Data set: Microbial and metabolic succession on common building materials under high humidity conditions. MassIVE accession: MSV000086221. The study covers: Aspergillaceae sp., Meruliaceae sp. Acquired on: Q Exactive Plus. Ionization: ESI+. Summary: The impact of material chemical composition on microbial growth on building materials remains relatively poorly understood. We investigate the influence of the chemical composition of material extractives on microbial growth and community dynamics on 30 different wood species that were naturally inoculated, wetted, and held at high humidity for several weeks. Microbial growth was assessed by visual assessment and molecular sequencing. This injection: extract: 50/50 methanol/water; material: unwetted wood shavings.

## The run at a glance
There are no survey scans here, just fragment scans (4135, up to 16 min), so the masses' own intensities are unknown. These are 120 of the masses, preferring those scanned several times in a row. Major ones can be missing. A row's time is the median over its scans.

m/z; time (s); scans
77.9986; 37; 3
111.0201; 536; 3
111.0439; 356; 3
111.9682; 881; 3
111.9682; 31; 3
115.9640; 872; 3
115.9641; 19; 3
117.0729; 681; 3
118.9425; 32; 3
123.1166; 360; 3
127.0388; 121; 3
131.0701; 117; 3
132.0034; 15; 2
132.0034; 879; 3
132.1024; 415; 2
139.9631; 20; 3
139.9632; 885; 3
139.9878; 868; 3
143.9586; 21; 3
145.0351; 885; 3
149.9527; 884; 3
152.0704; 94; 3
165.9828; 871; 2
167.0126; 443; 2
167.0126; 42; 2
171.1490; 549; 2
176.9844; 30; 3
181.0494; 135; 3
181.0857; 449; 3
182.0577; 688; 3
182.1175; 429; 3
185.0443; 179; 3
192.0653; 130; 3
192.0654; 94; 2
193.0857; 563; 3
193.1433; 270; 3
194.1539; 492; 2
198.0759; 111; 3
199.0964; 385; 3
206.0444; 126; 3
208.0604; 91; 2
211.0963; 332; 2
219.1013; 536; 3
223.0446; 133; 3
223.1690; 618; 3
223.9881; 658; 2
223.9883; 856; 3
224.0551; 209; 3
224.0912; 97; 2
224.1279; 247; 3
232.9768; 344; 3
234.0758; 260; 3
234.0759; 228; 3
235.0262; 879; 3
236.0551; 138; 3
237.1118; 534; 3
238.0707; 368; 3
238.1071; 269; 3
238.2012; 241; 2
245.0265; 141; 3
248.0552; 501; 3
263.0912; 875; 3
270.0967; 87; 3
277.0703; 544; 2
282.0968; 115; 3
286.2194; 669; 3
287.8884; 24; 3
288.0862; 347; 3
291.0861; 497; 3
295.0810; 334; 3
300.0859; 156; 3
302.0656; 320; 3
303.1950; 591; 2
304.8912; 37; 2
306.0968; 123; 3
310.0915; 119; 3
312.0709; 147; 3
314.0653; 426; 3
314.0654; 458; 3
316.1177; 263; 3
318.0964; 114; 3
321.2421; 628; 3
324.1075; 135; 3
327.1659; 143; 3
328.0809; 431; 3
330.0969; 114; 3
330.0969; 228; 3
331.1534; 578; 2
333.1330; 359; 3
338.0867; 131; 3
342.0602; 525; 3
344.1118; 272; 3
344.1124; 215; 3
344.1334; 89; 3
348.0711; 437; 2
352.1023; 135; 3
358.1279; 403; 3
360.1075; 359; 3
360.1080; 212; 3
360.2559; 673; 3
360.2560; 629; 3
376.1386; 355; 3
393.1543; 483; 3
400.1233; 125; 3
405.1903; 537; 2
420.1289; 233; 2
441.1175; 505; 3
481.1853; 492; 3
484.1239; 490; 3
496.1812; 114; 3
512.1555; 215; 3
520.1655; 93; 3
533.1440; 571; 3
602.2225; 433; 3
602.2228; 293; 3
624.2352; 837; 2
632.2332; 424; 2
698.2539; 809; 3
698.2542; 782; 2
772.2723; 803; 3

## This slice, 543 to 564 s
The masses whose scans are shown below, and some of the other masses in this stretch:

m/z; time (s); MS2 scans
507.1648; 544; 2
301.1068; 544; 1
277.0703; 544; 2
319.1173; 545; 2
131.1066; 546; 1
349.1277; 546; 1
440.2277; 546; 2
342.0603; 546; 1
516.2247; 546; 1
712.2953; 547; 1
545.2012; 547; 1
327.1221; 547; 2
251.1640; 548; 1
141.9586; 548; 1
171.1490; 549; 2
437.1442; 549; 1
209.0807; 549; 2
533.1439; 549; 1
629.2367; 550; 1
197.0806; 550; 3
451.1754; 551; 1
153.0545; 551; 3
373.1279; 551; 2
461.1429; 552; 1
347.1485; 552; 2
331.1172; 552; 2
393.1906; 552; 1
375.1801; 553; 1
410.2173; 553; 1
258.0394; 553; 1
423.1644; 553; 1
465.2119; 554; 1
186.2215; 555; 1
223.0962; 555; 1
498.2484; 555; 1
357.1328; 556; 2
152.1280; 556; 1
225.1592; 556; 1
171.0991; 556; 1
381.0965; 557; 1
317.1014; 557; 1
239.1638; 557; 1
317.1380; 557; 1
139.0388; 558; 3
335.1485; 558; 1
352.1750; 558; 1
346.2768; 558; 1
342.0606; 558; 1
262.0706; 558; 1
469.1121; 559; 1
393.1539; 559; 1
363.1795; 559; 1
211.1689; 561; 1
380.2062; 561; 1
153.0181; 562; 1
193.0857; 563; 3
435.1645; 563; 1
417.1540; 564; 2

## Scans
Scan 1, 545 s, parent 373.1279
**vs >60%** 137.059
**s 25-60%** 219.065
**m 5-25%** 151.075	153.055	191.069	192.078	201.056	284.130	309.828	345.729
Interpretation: Ion formula C20H21O7+; adduct and structure open.
Fragment ions: 137.059 = C8H9O2+; 151.075 = C9H11O2+; 153.055 = C8H9O3+; 192.078 = C11H12O3+•; 219.065 = C12H11O4+ (loss of C8H10O3)

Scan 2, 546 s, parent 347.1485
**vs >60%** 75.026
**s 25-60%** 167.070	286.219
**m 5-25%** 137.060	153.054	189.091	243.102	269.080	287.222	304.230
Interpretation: Ion C19H23O6+, likely [M+H]+ of C19H22O6; structure open. Some main peaks are unassigned, so the spectrum may be mixed.

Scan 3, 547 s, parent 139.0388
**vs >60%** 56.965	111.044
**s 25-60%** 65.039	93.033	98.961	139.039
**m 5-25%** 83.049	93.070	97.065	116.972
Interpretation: Ion formula C7H7O3+; adduct and structure open.
Fragment ions: 65.039 = C5H5+ (loss of C2H2O3); 83.049 = C5H7O+ (loss of C2O2); 93.033 = C6H5O+ (loss of CH2O2); 111.044 = C6H7O2+ (loss of CO); 139.039 = C7H7O3+ precursor

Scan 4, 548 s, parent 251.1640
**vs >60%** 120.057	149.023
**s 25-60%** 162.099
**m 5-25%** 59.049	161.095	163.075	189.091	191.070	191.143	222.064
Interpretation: Ion C15H23O3+, likely [M+H]+ of C15H22O3; structure open. Some main peaks are unassigned, so the spectrum may be mixed.

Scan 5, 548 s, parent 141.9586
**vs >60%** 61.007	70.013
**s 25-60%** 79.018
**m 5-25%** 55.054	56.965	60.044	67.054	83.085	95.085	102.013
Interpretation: Unknown.

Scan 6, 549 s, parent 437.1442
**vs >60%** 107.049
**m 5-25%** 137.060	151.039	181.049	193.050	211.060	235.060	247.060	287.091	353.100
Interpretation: Ion C21H25O10+, likely [M+H]+ of C21H24O10; structure open. Class: Linear 1,3-diarylpropanoids.
Ranked candidates for C21H24O10 [M+H]+: Nothofagin, O=C(CCc1ccc(O)cc1)c1c(O)cc(O)c(C2OC(CO)C(O)C(O)C2O)c1O: 0.19; other: 0.81
Fragment ions: 107.049 = C7H7O+; 137.060 = C8H9O2+; 151.039 = C8H7O3+; 181.049 = C9H9O4+; 193.050 = C10H9O4+; 211.060 = C10H11O5+; 235.060 = C12H11O5+; 247.060 = C13H11O5+ (loss of C8H14O5); 287.091 = C16H15O5+ (loss of C5H10O5)

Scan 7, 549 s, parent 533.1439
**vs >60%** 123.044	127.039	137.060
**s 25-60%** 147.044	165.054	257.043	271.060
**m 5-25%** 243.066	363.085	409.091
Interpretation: Ion C29H25O10+, likely [M+H]+ of C29H24O10; structure open.
Fragment ions: 123.044 = C7H7O2+; 127.039 = C6H7O3+; 137.060 = C8H9O2+; 147.044 = C9H7O2+; 165.054 = C9H9O3+; 243.066 = C14H11O4+; 257.043 = C14H9O5+; 271.060 = C15H11O5+; 363.085 = C21H15O6+ (loss of C8H10O4); 409.091 = C22H17O8+ (loss of C7H8O2)

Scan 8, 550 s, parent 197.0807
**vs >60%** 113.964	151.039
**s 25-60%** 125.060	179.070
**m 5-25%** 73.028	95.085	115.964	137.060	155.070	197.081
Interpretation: Ion formula C10H13O4+; adduct and structure open. Possibly formed in the source.
Fragment ions: 73.028 = C3H5O2+ (loss of C7H8O2); 95.085 = C7H11+ (loss of C3H2O4); 125.060 = C7H9O2+ (loss of C3H4O2); 137.060 = C8H9O2+ (loss of C2H4O2); 151.039 = C8H7O3+ (loss of C2H6O); 155.070 = C8H11O3+ (loss of C2H2O); 179.070 = C10H11O3+ (loss of H2O); 197.081 = C10H13O4+ precursor

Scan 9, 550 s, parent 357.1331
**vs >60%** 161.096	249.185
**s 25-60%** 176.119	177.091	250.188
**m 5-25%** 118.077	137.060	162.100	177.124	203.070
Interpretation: Ion formula C20H21O6+; adduct and structure open.
Ranked candidates: Pluviatilol, COc1cc(C2OCC3C(c4ccc5c(c4)OCO5)OCC23)ccc1O as [M+H]+: 0.08; 6-hydroxypinoresinol, COc1cc(C2OCC3C2COC3(O)c2ccc(O)c(OC)c2)ccc1O as [M+H-H2O]+: 0.04; Balanophonin, COc1cc(C2Oc3c(OC)cc(C=CC=O)cc3C2CO)ccc1O as [M+H]+: 0.04; other: 0.84
Fragment ions: 118.077 = C9H10+•; 137.060 = C8H9O2+; 161.096 = C11H13O+ (loss of C9H8O5); 176.119 = C12H16O+•; 177.091 = C11H13O2+ (loss of C9H8O4); 203.070 = C12H11O3+ (loss of C8H10O3)

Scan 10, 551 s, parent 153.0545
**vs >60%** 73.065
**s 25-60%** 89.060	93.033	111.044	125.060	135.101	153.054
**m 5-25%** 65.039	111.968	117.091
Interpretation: Ion formula C8H9O3+; adduct and structure open. Possibly formed in the source.

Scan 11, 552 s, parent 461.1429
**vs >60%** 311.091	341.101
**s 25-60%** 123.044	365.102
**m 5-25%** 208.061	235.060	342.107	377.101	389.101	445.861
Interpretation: Ion C23H25O10+, likely [M+H]+ of C23H24O10; structure open.
Fragment ions: 123.044 = C7H7O2+; 235.060 = C12H11O5+; 311.091 = C18H15O5+ (loss of C5H10O5); 341.101 = C19H17O6+ (loss of C4H8O4); 365.102 = C21H17O6+; 377.101 = C22H17O6+; 389.101 = C23H17O6+

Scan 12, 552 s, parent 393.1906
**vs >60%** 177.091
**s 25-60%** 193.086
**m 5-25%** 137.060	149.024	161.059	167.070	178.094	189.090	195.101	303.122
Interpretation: Ion C21H29O7+, likely [M+H]+ of C21H28O7; structure open.
Fragment ions: 137.060 = C8H9O2+; 149.024 = C8H5O3+; 161.059 = C10H9O2+; 167.070 = C9H11O3+; 177.091 = C11H13O2+; 189.090 = C12H13O2+; 193.086 = C11H13O3+; 195.101 = C11H15O3+ (loss of C10H14O4); 303.122 = C17H19O5+ (loss of C4H10O2)

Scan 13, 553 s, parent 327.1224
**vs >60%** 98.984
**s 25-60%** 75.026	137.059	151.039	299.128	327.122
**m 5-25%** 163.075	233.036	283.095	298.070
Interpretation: Ion formula C19H19O5+; adduct and structure open. This scan alone may not settle the call.

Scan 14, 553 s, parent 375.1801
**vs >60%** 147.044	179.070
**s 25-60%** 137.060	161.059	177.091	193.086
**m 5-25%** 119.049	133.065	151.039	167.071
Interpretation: Ion formula C21H27O6+; adduct and structure open.
Fragment ions: 119.049 = C8H7O+; 133.065 = C9H9O+; 137.060 = C8H9O2+; 147.044 = C9H7O2+; 151.039 = C8H7O3+; 161.059 = C10H9O2+; 167.071 = C9H11O3+; 177.091 = C11H13O2+ (loss of C10H14O4); 179.070 = C10H11O3+ (loss of C11H16O3); 193.086 = C11H13O3+ (loss of C10H14O3)

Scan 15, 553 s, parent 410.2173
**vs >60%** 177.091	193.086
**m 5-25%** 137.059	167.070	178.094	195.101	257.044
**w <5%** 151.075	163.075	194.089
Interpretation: Appears at about the same time as scan 12, and the two masses fit one molecule, C21H28O7, as [M+H]+ there and [M+NH4]+ here. That would make the ion C21H32NO7+.
Fragment ions: 137.059 = C8H9O2+; 151.075 = C9H11O2+; 163.075 = C10H11O2+; 167.070 = C9H11O3+; 177.091 = C11H13O2+; 193.086 = C11H13O3+; 195.101 = C11H15O3+

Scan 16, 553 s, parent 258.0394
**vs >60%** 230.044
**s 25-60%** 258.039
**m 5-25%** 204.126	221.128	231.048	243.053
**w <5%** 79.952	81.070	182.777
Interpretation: Precursor loses CO to 230.044. Ranked ion formulas (unconfirmed): C13H8NO5+, score 0.28.

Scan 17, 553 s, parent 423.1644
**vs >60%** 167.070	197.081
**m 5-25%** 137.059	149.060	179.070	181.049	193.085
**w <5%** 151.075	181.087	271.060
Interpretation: Ion C21H27O9+, likely [M+H]+ of C21H26O9; structure open.
Ranked candidates for C21H26O9 [M+H]+: COc1cc(C(=O)C(CO)Oc2c(OC)cc(C(C)O)cc2OC)cc(OC)c1O (in silico): 0.09; COc1cc(C(CO)C(=O)C(CO)c2cc(OC)c(O)c(OC)c2)cc(OC)c1O: 0.05; COc1cc(C(O)C(CO)Oc2c(OC)cc(C(=O)CCO)cc2OC)ccc1O: 0.04; other: 0.82
Fragment ions: 137.059 = C8H9O2+; 149.060 = C9H9O2+; 151.075 = C9H11O2+; 167.070 = C9H11O3+; 179.070 = C10H11O3+; 181.049 = C9H9O4+; 193.085 = C11H13O3+; 197.081 = C10H13O4+

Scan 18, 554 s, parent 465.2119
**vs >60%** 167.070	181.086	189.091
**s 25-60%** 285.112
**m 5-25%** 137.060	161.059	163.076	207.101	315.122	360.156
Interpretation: Ion C24H33O9+, likely [M+H]+ of C24H32O9; structure open.
Fragment ions: 137.060 = C8H9O2+; 161.059 = C10H9O2+; 163.076 = C10H11O2+; 167.070 = C9H11O3+; 181.086 = C10H13O3+; 189.091 = C12H13O2+; 207.101 = C12H15O3+; 285.112 = C17H17O4+ (loss of C7H16O5); 315.122 = C18H19O5+ (loss of C6H14O4); 360.156 = C20H24O6+•

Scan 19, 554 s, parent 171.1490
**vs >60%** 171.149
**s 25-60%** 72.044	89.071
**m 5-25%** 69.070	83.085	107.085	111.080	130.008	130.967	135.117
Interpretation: [M+H]+ of C9H18N2O; a weak lead is 3-Cyclohexyl-1,1-dimethylurea, CN(C)C(=O)NC1CCCCC1 or something close to it.
Ranked candidates for C9H18N2O [M+H]+: 3-Cyclohexyl-1,1-dimethylurea, CN(C)C(=O)NC1CCCCC1: 0.40; other: 0.60
Fragment ions: 69.070 = C5H9+ (loss of C4H10N2O); 72.044 = C3H6NO+ (loss of C6H13N); 83.085 = C6H11+ (loss of C3H8N2O); 89.071 = C3H9N2O+ (loss of C6H10); 107.085 = C8H11+; 111.080 = C7H11O+ (loss of C2H8N2); 171.149 = C9H19N2O+ precursor

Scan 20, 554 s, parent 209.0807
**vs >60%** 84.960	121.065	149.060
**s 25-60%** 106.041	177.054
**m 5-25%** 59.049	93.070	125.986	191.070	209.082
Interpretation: Ion formula C11H13O4+; adduct and structure open. Possibly formed in the source.
Fragment ions: 59.049 = C3H7O+ (loss of C8H6O3); 93.070 = C7H9+ (loss of C4H4O4); 106.041 = C7H6O+•; 121.065 = C8H9O+ (loss of C3H4O3); 149.060 = C9H9O2+ (loss of C2H4O2); 177.054 = C10H9O3+ (loss of CH4O); 191.070 = C11H11O3+ (loss of H2O); 209.082 = C11H13O4+ precursor

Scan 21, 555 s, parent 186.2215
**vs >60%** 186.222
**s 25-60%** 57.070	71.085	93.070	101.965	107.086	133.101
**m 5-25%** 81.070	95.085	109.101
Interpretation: Ion formula C12H28N+; adduct and structure open.

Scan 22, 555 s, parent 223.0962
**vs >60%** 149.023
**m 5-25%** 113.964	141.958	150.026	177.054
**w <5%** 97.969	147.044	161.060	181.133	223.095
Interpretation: [M+H]+ of C12H14O4; best candidate, uncertain: Diethyl phthalate, CCOC(=O)c1ccccc1C(=O)OCC. Class: Benzene and substituted derivatives.
Ranked candidates for C12H14O4 [M+H]+: Diethyl phthalate, CCOC(=O)c1ccccc1C(=O)OCC: 0.62; other: 0.38
Fragment ions: 149.023 = C8H5O3+ (loss of C4H10O); 161.060 = C10H9O2+ (loss of C2H6O2); 177.054 = C10H9O3+ (loss of C2H6O); 223.095 = C12H15O4+ precursor

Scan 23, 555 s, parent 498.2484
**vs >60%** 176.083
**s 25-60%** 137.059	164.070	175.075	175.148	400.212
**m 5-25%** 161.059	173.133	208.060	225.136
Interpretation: Ion formula probably C28H36NO7+.
Fragment ions: 137.059 = C8H9O2+; 161.059 = C10H9O2+; 164.070 = C9H10NO2+; 173.133 = C13H17+; 175.075 = C11H11O2+; 175.148 = C13H19+; 176.083 = C11H12O2+•; 208.060 = C10H10NO4+; 225.136 = C12H19NO3+•; 400.212 = C23H30NO5+ (loss of C5H6O2)

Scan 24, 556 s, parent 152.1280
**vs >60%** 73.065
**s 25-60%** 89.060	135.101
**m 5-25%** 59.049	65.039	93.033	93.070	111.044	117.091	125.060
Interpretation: [M+NH4]+ of C6H14O3; best candidate, uncertain: 2-(2-Ethoxyethoxy)ethanol, CCOCCOCCO. Class: Organooxygen compounds.
Ranked candidates for C6H14O3 [M+NH4]+: 2-(2-Ethoxyethoxy)ethanol, CCOCCOCCO: 0.54; other: 0.46
Fragment ions: 59.049 = C3H7O+; 65.039 = C5H5+; 73.065 = C4H9O+; 89.060 = C4H9O2+; 117.091 = C6H13O2+ (loss of H2O + NH3); 135.101 = C6H15O3+ (loss of NH3)

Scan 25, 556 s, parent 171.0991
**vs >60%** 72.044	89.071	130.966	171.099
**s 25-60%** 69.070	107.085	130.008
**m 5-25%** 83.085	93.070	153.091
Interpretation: Ion formula C7H16NaO3+; adduct and structure open. Another ion of the same compound would help confirm this.

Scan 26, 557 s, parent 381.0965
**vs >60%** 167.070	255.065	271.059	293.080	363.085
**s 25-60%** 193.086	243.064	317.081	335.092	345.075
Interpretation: Ion formula C21H17O7+; adduct and structure open.
Fragment ions: 167.070 = C9H11O3+; 243.064 = C14H11O4+ (loss of C7H6O3); 255.065 = C15H11O4+ (loss of C6H6O3); 271.059 = C15H11O5+ (loss of C6H6O2); 293.080 = C18H13O4+ (loss of C3H4O3); 317.081 = C20H13O4+ (loss of CH2O2 + H2O); 335.092 = C20H15O5+ (loss of CH2O2); 345.075 = C21H13O5+ (loss of 2 H2O); 363.085 = C21H15O6+ (loss of H2O)

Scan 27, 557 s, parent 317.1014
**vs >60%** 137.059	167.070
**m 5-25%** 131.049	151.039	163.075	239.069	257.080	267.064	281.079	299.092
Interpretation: Ion C17H17O6+, likely [M+H]+ of C17H16O6; structure open.
Ranked candidates for C17H16O6 [M+H]+: COc1ccc(CC2COc3cc(O)cc(O)c3C2=O)cc1O: 0.10; 7,3'-Dihydroxy-2',4'-dimethoxyisoflavone, COc1c(C2COc3cc(O)ccc3C2=O)ccc(CO)c1O: 0.07; 7-O-Methylpeltogynol, COc1ccc2c(c1)OC1c3cc(O)c(O)cc3COC1C2O: 0.04; other: 0.79
Fragment ions: 131.049 = C9H7O+ (loss of C8H10O5); 137.059 = C8H9O2+ (loss of C9H8O4); 151.039 = C8H7O3+ (loss of C9H10O3); 163.075 = C10H11O2+ (loss of C7H6O4); 167.070 = C9H11O3+ (loss of C8H6O3); 239.069 = C15H11O3+ (loss of C2H6O3); 257.080 = C15H13O4+ (loss of C2H4O2); 267.064 = C16H11O4+; 281.079 = C17H13O4+ (loss of 2 H2O); 299.092 = C17H15O5+ (loss of H2O)

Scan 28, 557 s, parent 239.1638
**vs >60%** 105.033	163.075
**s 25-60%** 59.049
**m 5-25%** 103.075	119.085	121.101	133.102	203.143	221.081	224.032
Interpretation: Ion C14H23O3+, likely [M+H]+ of C14H22O3; structure open. This scan alone may not settle the call.
Fragment ions: 59.049 = C3H7O+ (loss of C11H16O2); 103.075 = C5H11O2+ (loss of C9H12O); 105.033 = C7H5O+; 119.085 = C9H11+ (loss of C5H12O3); 121.101 = C9H13+ (loss of C5H10O3); 133.102 = C10H13+ (loss of C4H10O3); 203.143 = C14H19O+ (loss of 2 H2O)

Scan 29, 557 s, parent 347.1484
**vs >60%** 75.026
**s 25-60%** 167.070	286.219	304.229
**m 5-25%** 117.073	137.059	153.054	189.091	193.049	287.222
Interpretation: Ion C19H23O6+, likely [M+H]+ of C19H22O6; structure open. Some main peaks are unassigned, so the spectrum may be mixed.

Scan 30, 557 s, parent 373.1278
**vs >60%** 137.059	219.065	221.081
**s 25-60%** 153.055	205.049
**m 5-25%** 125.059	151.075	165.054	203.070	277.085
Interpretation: Ion formula C20H21O7+; adduct and structure open.
Fragment ions: 125.059 = C7H9O2+; 137.059 = C8H9O2+; 151.075 = C9H11O2+; 153.055 = C8H9O3+; 165.054 = C9H9O3+; 203.070 = C12H11O3+ (loss of C8H10O4); 205.049 = C11H9O4+ (loss of C9H12O3); 219.065 = C12H11O4+ (loss of C8H10O3); 221.081 = C12H13O4+ (loss of C8H8O3); 277.085 = C18H13O3+

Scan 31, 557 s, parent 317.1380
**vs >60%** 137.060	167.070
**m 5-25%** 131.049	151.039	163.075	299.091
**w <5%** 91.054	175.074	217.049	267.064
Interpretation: Ion formula C18H21O5+; adduct and structure open.
Fragment ions: 131.049 = C9H7O+ (loss of C9H14O4); 137.060 = C8H9O2+ (loss of C10H12O3); 151.039 = C8H7O3+ (loss of C10H14O2); 163.075 = C10H11O2+ (loss of C8H10O3); 167.070 = C9H11O3+ (loss of C9H10O2); 217.049 = C12H9O4+ (loss of C6H12O)

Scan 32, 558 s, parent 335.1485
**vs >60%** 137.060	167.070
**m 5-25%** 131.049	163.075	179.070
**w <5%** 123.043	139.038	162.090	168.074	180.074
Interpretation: Ion C18H23O6+, likely [M+H]+ of C18H22O6; structure open.
Ranked candidates for C18H22O6 [M+H]+: COc1cc(O)c(CC(O)Cc2ccc(O)c(OC)c2)c(OC)c1: 0.10; other: 0.90
Fragment ions: 131.049 = C9H7O+; 137.060 = C8H9O2+ (loss of C10H14O4); 163.075 = C10H11O2+ (loss of C8H12O4); 167.070 = C9H11O3+ (loss of C9H12O3); 179.070 = C10H11O3+ (loss of C8H12O3)

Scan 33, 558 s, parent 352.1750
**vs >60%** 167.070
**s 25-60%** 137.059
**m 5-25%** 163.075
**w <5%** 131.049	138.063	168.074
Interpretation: Comes out with scan 32, and together they fit one molecule, C18H22O6, as [M+H]+ there and [M+NH4]+ here. So this ion is probably C18H26NO6+.
Ranked candidates for C18H22O6 [M+NH4]+: COc1cc(O)c(CC(O)Cc2ccc(O)c(OC)c2)c(OC)c1: 0.45; other: 0.55
Fragment ions: 137.059 = C8H9O2+; 163.075 = C10H11O2+ (loss of C8H15NO4); 167.070 = C9H11O3+ (loss of C9H15NO3)

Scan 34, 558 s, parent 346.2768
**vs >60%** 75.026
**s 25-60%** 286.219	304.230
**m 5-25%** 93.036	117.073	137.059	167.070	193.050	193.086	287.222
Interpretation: Precursor loses C3H6 to 304.230. Ranked ion formulas (unconfirmed): C19H40NO2S+, score 0.24.

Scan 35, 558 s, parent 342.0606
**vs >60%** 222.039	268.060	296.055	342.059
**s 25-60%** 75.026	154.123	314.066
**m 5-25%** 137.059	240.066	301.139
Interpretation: [M+H]+ of C17H11NO7; best candidate, uncertain: O=C(O)c1cc2cc(O)c(O)cc2c(C(=O)c2ccc(O)c(O)c2)n1. Class: Isoquinolines and derivatives.
Ranked candidates for C17H11NO7 [M+H]+: O=C(O)c1cc2cc(O)c(O)cc2c(C(=O)c2ccc(O)c(O)c2)n1: 0.64; O=C=C1c2cc(O)c(O)cc2C(C(=O)c2ccc(O)c(O)c2)=NC1O: 0.07; trididemnic acid B, O=C(O)c1cc(O)c2c(C(=O)c3ccc(O)c(O)c3)ccc(O)c2n1: 0.07; other: 0.22
Fragment ions: 222.039 = C10H8NO5+ (loss of C7H4O2); 268.060 = C15H10NO4+ (loss of C2H2O3); 296.055 = C16H10NO5+ (loss of CH2O2); 314.066 = C16H12NO6+ (loss of CO); 342.059 = C17H12NO7+ precursor

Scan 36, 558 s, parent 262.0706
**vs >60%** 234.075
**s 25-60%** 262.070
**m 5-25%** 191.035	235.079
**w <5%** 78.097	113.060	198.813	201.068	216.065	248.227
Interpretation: Ion formula probably C13H12NO5+.
Ranked candidates for C13H11NO5 [M+H]+: COc1cc(C(=O)O)nc2cc3c(cc12)OCCO3: 0.11; 4-methoxy-3-(3-methyl-2,5-dioxopyrrol-1-yl)benzoic acid, COc1ccc(C(=O)O)cc1N1C(=O)C=C(C)C1=O: 0.06; other: 0.83
Fragment ions: 191.035 = C10H7O4+ (loss of C3H5NO); 234.075 = C12H12NO4+ (loss of CO); 262.070 = C13H12NO5+ precursor

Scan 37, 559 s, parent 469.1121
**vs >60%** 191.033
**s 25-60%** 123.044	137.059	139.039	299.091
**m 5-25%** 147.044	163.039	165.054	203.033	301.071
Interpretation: [M+H]+ of C24H20O10; a weak lead is O=C1CC(c2ccc(O)c(O)c2)c2c(O)cc3c(c2O1)CC(O)C(c1cc(O)c(O)c(O)c1)O3 or something close to it. Class: Flavonoids.
Fragment ions: 123.044 = C7H7O2+; 137.059 = C8H9O2+; 139.039 = C7H7O3+; 147.044 = C9H7O2+; 163.039 = C9H7O3+; 165.054 = C9H9O3+; 191.033 = C10H7O4+; 203.033 = C11H7O4+; 299.091 = C17H15O5+ (loss of C7H6O5); 301.071 = C16H13O6+ (loss of C8H8O4)

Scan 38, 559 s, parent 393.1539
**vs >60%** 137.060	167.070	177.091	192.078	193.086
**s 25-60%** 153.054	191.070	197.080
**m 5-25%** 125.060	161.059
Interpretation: Ion C20H25O8+, likely [M+H]+ of C20H24O8; structure open.
Fragment ions: 125.060 = C7H9O2+; 137.060 = C8H9O2+; 153.054 = C8H9O3+; 161.059 = C10H9O2+; 167.070 = C9H11O3+; 177.091 = C11H13O2+; 191.070 = C11H11O3+; 192.078 = C11H12O3+•; 193.086 = C11H13O3+; 197.080 = C10H13O4+ (loss of C10H12O4)

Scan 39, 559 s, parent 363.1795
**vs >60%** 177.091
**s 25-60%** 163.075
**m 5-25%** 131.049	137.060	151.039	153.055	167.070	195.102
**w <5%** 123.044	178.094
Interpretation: Ion C20H27O6+, likely [M+H]+ of C20H26O6; structure open.
Fragment ions: 123.044 = C7H7O2+; 131.049 = C9H7O+; 137.060 = C8H9O2+; 151.039 = C8H7O3+; 153.055 = C8H9O3+; 163.075 = C10H11O2+; 167.070 = C9H11O3+ (loss of C11H16O3); 177.091 = C11H13O2+ (loss of C9H14O4); 195.102 = C11H15O3+ (loss of C9H12O3)

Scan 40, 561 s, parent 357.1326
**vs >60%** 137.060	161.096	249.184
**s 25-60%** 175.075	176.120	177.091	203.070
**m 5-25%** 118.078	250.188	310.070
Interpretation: Ion formula C20H21O6+; adduct and structure open.
Ranked candidates: Pluviatilol, COc1cc(C2OCC3C(c4ccc5c(c4)OCO5)OCC23)ccc1O as [M+H]+: 0.08; 6-hydroxypinoresinol, COc1cc(C2OCC3C2COC3(O)c2ccc(O)c(OC)c2)ccc1O as [M+H-H2O]+: 0.04; Balanophonin, COc1cc(C2Oc3c(OC)cc(C=CC=O)cc3C2CO)ccc1O as [M+H]+: 0.04; other: 0.84
Fragment ions: 118.078 = C9H10+•; 137.060 = C8H9O2+; 161.096 = C11H13O+ (loss of C9H8O5); 175.075 = C11H11O2+ (loss of C9H10O4); 176.120 = C12H16O+•; 177.091 = C11H13O2+ (loss of C9H8O4); 203.070 = C12H11O3+ (loss of C8H10O3)

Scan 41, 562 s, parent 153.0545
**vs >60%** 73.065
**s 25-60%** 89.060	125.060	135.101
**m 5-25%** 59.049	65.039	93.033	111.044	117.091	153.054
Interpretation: Ion formula C8H9O3+; adduct and structure open. Possibly formed in the source.

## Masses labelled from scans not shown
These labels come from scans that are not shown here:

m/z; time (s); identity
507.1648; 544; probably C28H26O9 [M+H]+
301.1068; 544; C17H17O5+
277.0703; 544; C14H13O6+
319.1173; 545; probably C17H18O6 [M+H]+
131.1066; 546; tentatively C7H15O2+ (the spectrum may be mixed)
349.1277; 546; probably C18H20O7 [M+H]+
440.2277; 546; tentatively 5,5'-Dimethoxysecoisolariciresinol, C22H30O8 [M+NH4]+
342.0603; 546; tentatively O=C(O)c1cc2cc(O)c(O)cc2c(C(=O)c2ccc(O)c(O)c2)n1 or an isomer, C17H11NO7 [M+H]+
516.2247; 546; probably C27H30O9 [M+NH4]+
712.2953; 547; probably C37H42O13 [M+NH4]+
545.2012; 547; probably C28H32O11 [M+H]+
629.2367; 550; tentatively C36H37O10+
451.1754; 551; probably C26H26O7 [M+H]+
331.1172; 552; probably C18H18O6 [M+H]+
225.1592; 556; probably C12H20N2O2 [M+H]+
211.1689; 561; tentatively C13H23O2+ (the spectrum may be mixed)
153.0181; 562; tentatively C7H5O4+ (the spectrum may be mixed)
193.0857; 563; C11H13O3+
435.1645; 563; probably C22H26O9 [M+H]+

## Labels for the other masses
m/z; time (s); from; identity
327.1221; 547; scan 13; probably C19H19O5+
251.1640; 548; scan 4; probably C15H22O3 [M+H]+ (the spectrum may be mixed)
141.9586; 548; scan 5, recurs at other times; unknown (perhaps background, or a peak's tail)
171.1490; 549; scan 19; tentatively 3-Cyclohexyl-1,1-dimethylurea or an isomer, C9H18N2O [M+H]+
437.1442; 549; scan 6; probably C21H24O10 [M+H]+
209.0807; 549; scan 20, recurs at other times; C11H13O4+ (perhaps background, or a peak's tail)
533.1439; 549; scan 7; probably C29H24O10 [M+H]+
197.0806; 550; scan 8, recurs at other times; C10H13O4+ (perhaps background, or a peak's tail)
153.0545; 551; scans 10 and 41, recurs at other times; probably C8H9O3+ (perhaps background, or a peak's tail)
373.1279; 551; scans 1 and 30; C20H21O7+
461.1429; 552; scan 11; probably C23H24O10 [M+H]+
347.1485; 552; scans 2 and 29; probably C19H22O6 [M+H]+ (the spectrum may be mixed)
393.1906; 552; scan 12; probably C21H28O7 [M+H]+
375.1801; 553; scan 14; C21H27O6+
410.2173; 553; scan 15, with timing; probably [M+NH4]+ of the molecule that gives 393.1906 (C21H28O7)
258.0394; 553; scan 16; unknown
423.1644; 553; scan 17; probably C21H26O9 [M+H]+
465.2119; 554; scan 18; probably C24H32O9 [M+H]+
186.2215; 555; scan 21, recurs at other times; probably C12H28N+ (perhaps background, or a peak's tail)
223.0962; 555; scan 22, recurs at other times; tentatively Diethyl phthalate, C12H14O4 [M+H]+, usually a lab contaminant (perhaps background, or a peak's tail)
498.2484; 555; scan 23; tentatively C28H36NO7+
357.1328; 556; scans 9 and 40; C20H21O6+
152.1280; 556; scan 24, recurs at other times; tentatively 2-(2-Ethoxyethoxy)ethanol, C6H14O3 [M+NH4]+, usually a lab contaminant (perhaps background, or a peak's tail)
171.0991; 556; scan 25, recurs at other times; probably C7H16NaO3+ (perhaps background, or a peak's tail)
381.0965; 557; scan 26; C21H17O7+
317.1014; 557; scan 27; probably C17H16O6 [M+H]+
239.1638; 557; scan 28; probably C14H22O3 [M+H]+
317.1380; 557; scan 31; C18H21O5+
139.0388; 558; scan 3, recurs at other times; C7H7O3+ (perhaps background, or a peak's tail)
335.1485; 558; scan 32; probably C18H22O6 [M+H]+
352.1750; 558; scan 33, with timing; probably [M+NH4]+ of the molecule that gives 335.1485 (C18H22O6)
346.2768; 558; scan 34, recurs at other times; unknown (perhaps background, or a peak's tail)
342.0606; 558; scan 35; tentatively O=C(O)c1cc2cc(O)c(O)cc2c(C(=O)c2ccc(O)c(O)c2)n1, C17H11NO7 [M+H]+
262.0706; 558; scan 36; tentatively C13H12NO5+
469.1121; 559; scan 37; tentatively O=C1CC(c2ccc(O)c(O)c2)c2c(O)cc3c(c2O1)CC(O)C(c1cc(O)c(O)c(O)c1)O3 or an isomer, C24H20O10 [M+H]+
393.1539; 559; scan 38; probably C20H24O8 [M+H]+
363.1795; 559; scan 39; probably C20H26O6 [M+H]+
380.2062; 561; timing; probably [M+NH4]+ of the molecule that gives 363.1795 (C20H26O6)
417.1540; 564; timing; probably [M+H-H2O]+ of the molecule that gives 435.1645 (C22H26O9)

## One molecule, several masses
- At 552 s, 2 masses probably come from one molecule, C21H28O7: 393.1906 [M+H]+ and 410.2173 [M+NH4]+.
- At 558 s, 2 masses probably come from one molecule, C18H22O6: 335.1485 [M+H]+ and 352.1750 [M+NH4]+.
- At 559 s, 2 masses probably come from one molecule, C20H26O6: 363.1795 [M+H]+ and 380.2062 [M+NH4]+.
- At 563 s, 2 masses probably come from one molecule, C22H26O9: 435.1645 [M+H]+ and 417.1540 [M+H-H2O]+.